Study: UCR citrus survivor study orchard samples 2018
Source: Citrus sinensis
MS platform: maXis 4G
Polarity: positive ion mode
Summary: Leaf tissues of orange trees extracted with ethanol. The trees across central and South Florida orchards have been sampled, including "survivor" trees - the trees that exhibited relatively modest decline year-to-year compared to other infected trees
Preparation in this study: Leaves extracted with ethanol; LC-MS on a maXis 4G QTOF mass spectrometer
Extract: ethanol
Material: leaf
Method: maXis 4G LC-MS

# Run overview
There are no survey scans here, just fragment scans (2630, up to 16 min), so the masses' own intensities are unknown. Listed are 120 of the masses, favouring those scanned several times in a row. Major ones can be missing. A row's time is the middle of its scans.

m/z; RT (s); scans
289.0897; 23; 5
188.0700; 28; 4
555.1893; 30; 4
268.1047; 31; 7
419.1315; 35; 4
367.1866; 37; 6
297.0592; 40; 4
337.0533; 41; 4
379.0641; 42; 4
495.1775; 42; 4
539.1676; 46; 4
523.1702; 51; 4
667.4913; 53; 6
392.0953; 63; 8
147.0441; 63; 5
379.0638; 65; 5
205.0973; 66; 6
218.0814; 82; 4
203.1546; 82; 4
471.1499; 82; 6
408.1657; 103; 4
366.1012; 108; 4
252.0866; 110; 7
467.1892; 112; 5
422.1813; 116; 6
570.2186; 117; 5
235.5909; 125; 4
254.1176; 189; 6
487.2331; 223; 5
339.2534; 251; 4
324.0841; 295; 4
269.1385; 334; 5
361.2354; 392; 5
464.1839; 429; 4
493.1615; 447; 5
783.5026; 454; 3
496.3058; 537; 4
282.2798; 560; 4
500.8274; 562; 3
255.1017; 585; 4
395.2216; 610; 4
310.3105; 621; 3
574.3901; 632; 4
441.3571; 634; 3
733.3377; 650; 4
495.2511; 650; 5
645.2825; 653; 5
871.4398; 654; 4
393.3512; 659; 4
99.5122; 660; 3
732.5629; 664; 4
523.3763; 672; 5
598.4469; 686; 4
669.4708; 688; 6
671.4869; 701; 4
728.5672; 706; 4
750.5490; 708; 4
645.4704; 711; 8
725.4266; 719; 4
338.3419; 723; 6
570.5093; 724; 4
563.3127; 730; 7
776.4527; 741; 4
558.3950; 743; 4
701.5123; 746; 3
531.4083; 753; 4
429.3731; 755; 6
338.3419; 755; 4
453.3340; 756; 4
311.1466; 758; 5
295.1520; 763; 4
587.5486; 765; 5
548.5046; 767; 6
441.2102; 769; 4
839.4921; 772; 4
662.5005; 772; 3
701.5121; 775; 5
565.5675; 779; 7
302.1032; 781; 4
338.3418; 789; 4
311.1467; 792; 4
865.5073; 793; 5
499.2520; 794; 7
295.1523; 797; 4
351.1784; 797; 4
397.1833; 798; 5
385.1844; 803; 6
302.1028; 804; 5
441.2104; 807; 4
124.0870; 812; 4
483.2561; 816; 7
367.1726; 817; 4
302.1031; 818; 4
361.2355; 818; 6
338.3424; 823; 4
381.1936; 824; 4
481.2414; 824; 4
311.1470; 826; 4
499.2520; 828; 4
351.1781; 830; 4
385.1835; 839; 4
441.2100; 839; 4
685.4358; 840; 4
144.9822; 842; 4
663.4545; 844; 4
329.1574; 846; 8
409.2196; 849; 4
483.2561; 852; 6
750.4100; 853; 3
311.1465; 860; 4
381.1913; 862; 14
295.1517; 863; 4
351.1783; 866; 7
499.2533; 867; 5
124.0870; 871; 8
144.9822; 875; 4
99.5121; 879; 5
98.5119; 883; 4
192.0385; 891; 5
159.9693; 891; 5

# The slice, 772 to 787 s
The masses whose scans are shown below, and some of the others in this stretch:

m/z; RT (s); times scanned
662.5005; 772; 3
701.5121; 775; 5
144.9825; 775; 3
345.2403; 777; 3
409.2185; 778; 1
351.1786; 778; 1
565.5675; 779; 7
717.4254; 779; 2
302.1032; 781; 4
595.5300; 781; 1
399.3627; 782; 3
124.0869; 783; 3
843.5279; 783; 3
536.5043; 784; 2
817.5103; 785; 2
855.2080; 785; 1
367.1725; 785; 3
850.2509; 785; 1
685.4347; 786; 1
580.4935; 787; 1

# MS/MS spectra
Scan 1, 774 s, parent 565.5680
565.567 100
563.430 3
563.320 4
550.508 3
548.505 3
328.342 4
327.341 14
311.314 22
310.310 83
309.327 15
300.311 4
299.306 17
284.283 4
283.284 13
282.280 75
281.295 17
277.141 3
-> [M+H]+ of C36H72N2O2; probably N-[2-(hexadecanoylamino)ethyl]octadecanamide, CCCCCCCCCCCCCCCCCC(=O)NCCNC(=O)CCCCCCCCCCCCCCC or a near isomer. Confidence 0.72.
Peak assignments: 565.567 C36H73N2O2+ (precursor); 310.310 C20H40NO+; 309.327 C20H41N2+; 299.306 C18H39N2O+; 282.280 C18H36NO+; 281.295 C18H37N2+

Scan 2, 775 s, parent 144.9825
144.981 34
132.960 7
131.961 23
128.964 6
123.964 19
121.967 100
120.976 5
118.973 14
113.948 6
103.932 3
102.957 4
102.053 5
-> Likely inorganic or metal-containing ion. Confidence 0.80.

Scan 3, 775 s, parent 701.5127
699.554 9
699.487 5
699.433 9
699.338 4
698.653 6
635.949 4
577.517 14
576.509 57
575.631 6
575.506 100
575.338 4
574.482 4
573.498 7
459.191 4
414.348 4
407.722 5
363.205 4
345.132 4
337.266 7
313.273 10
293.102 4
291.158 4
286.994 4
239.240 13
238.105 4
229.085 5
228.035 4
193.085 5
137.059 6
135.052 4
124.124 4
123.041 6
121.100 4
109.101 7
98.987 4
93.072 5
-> The ion is C39H74O8P+.

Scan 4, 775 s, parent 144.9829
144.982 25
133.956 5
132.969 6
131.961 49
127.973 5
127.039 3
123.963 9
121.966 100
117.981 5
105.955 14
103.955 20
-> Likely inorganic or metal-containing ion. Confidence 0.80.

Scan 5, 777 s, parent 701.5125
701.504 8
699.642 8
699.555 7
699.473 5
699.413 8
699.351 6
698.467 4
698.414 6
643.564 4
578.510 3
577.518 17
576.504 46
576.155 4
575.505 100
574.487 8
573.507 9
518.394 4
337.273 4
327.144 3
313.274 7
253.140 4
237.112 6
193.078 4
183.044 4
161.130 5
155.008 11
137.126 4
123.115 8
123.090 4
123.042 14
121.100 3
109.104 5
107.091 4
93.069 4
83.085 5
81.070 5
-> [M+H]+ of C39H73O8P; probably 1-palmitoyl-2-linoleoyl-glycero-3-phosphoethanol, CCCCCC=CCC=CCCCCCCCC(=O)OC(COC(=O)CCCCCCCCCCCCCCC)COP(=O)(O)OCC or a near isomer. Confidence 0.75.
Chance of each structure for C39H73O8P [M+H]+: 21% 1-palmitoyl-2-linoleoyl-glycero-3-phosphoethanol, CCCCCC=CCC=CCCCCCCCC(=O)OC(COC(=O)CCCCCCCCCCCCCCC)COP(=O)(O)OCC; 13% CCCCCC=CCC=CCCCCCCCC(=O)OCC(COP(=O)(O)OCC)OC(=O)CCCCCCCCCCCCCCC; 4% CCCCCCCC=CCCCCCCCC(=O)OCC(COP(=O)(O)OCC)OC(=O)CCCCCCCC=CCCCCCCC; 3% CCCCCC=CCCCCCCCC(=O)OCC(COP(=O)(O)OCC)OC(=O)CCCCCCCC=CCCCCCCCCC; 3% CCCCCCC=CCC=CCCCCCCCCCC(=O)OC(COC(=O)CCCCCCCCCCCC)COP(=O)(O)OCC; 56% something else
Peak assignments: 701.504 C39H74O8P+ (precursor); 577.518 C37H69O4+; 575.505 C37H67O4+; 313.274 C19H37O3+; 237.112 C13H17O4+; 83.085 C6H11+; 81.070 C6H9+

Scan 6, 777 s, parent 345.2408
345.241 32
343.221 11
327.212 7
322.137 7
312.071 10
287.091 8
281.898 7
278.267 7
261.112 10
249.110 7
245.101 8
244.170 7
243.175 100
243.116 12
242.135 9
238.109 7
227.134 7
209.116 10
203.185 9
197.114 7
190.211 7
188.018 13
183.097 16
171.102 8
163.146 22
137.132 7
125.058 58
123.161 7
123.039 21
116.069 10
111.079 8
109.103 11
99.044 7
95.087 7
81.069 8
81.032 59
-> Tentative composition C20H34NaO3+. A better scan would help confirm this. Confidence 0.82.
Peak assignments: 345.241 C20H34NaO3+ (precursor); 243.175 C17H23O+; 209.116 C12H17O3+; 197.114 C9H18NaO3+; 171.102 C9H15O3+; 137.132 C10H17+; 125.058 C5H10NaO2+; 111.079 C5H12NaO+; 99.044 C5H7O2+; 81.069 C6H9+; 81.032 C3H6NaO+

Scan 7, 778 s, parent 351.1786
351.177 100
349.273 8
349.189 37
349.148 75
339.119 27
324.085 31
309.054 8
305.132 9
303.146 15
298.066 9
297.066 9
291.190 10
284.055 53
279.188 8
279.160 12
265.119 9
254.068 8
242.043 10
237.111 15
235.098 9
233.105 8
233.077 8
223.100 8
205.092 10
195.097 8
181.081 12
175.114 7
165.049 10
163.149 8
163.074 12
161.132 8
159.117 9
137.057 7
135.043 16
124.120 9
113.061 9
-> By mass alone: 161.132 C12H17+, 159.117 C12H15+.

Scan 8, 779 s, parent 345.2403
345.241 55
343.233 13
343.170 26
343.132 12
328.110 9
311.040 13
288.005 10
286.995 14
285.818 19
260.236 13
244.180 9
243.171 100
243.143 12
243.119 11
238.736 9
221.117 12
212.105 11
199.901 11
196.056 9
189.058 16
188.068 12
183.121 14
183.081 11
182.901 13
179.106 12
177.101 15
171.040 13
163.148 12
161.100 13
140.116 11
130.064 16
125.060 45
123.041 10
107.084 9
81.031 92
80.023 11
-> Tentative composition C20H34NaO3+.

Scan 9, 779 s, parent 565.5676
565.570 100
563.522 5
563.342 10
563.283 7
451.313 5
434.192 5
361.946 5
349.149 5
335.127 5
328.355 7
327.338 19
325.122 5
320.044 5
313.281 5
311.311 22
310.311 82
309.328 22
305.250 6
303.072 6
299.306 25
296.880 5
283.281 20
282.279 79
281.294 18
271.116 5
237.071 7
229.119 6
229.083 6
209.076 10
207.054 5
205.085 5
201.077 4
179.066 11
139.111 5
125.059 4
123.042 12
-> Formula candidates: C36H73N2O2+, score 0.33.

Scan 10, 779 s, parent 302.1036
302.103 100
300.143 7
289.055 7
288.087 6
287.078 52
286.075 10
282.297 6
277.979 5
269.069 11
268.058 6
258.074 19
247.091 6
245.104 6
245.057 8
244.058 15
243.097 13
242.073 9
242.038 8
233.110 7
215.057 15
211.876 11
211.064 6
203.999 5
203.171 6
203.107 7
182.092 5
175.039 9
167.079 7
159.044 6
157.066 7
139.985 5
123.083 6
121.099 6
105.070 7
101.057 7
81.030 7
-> Tentative composition C16H16NO5+. A better scan would help confirm this.

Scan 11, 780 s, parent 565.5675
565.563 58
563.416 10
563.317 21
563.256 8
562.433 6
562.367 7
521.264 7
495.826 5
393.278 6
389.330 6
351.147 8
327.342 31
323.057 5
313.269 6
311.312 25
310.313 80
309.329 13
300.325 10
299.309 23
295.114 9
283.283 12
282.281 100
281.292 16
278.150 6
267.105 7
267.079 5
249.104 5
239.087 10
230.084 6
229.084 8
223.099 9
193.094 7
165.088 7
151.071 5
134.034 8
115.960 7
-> Tentative composition C36H73N2O2+.

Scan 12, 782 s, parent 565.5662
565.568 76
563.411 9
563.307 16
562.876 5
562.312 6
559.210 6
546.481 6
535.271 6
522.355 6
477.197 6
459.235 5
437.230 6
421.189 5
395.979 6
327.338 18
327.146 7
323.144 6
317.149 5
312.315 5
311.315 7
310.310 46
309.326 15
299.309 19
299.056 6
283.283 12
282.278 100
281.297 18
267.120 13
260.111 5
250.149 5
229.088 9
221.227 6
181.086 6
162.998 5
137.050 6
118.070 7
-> Tentative composition C36H73N2O2+. Confidence 0.83.
Chance of each structure for C36H72N2O2 [M+H]+: 21% N-[2-(hexadecanoylamino)ethyl]octadecanamide, CCCCCCCCCCCCCCCCCC(=O)NCCNC(=O)CCCCCCCCCCCCCCC; 8% N-[4-(hexadecanoylamino)butyl]hexadecanamide, CCCCCCCCCCCCCCCC(=O)NCCCCNC(=O)CCCCCCCCCCCCCCC; 3% 2-[2-(octadecanoylamino)ethyl]hexadecanamide, CCCCCCCCCCCCCCCCCC(=O)NCCC(CCCCCCCCCCCCCC)C(N)=O; 68% something else
Peak assignments: 565.568 C36H73N2O2+ (precursor); 327.338 C20H43N2O+; 310.310 C20H40NO+; 309.326 C20H41N2+; 282.278 C18H36NO+; 221.227 C16H29+

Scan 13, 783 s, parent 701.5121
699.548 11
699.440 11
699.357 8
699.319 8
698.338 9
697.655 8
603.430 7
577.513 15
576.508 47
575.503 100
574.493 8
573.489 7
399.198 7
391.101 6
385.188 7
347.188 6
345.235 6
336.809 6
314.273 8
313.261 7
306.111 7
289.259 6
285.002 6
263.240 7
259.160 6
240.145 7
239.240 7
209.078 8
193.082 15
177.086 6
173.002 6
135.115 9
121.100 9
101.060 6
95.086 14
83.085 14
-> Likely formula C39H73O8P ([M+H]+, ion C39H74O8P+). Confidence 0.80. Likely class: Glycerophospholipids.
Chance of each structure for C39H73O8P [M+H]+: 10% 1-palmitoyl-2-linoleoyl-glycero-3-phosphoethanol, CCCCCC=CCC=CCCCCCCCC(=O)OC(COC(=O)CCCCCCCCCCCCCCC)COP(=O)(O)OCC; 7% CCCCCC=CCCCCCCCC(=O)OCC(COP(=O)(O)OCC)OC(=O)CCCCCCCC=CCCCCCCCCC; 7% CCCCC=CCCCCCCCC(=O)OCC(COP(=O)(O)OCC)OC(=O)CCCCCCCCCC=CCCCCCCCC; 5% CCCCCCCC=CCCCCCCCC(=O)OCC(COP(=O)(O)OCC)OC(=O)CCCCCCCC=CCCCCCCC; 4% CCCC=CCCCCCCCC(=O)OCC(COP(=O)(O)OCC)OC(=O)CCCCCCCCCC=CCCCCCCCCC; 67% something else
Peak assignments: 575.503 C37H67O4+; 573.489 C37H65O4+; 101.060 C5H9O2+; 95.086 C7H11+; 83.085 C6H11+

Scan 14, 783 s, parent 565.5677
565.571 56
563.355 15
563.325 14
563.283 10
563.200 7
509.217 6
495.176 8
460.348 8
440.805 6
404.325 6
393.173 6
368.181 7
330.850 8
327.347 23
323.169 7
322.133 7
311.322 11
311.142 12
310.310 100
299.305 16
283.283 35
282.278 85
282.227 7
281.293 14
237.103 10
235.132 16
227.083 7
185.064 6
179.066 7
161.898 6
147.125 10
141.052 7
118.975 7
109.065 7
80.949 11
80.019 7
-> By mass alone: 147.125 C5H15N4O+.

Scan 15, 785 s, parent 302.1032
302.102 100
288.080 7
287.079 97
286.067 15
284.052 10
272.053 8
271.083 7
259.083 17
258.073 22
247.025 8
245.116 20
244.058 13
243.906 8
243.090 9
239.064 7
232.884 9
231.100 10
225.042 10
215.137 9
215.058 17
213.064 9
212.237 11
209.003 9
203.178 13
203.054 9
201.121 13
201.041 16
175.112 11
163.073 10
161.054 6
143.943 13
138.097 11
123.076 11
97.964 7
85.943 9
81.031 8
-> Tentative composition C16H16NO5+. A better scan would help confirm this.

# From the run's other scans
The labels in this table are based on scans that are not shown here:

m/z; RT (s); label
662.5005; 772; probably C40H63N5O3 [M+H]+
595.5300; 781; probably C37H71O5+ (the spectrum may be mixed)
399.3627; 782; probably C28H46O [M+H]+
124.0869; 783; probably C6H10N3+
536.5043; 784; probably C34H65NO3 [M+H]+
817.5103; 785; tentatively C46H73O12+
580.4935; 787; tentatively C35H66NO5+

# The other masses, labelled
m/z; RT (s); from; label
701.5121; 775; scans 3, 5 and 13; likely 1-palmitoyl-2-linoleoyl-glycero-3-phosphoethanol or an isomer, C39H73O8P [M+H]+
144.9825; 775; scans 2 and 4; probably an inorganic or metal-containing ion
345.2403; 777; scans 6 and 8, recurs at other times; tentatively C20H34NaO3+ (perhaps background, or a peak's tail)
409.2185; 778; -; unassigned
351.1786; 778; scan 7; unassigned
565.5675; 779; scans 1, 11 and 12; likely N-[2-(hexadecanoylamino)ethyl]octadecanamide or an isomer, C36H72N2O2 [M+H]+, usually a lab contaminant
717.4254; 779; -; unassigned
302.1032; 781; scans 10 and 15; tentatively C16H16NO5+
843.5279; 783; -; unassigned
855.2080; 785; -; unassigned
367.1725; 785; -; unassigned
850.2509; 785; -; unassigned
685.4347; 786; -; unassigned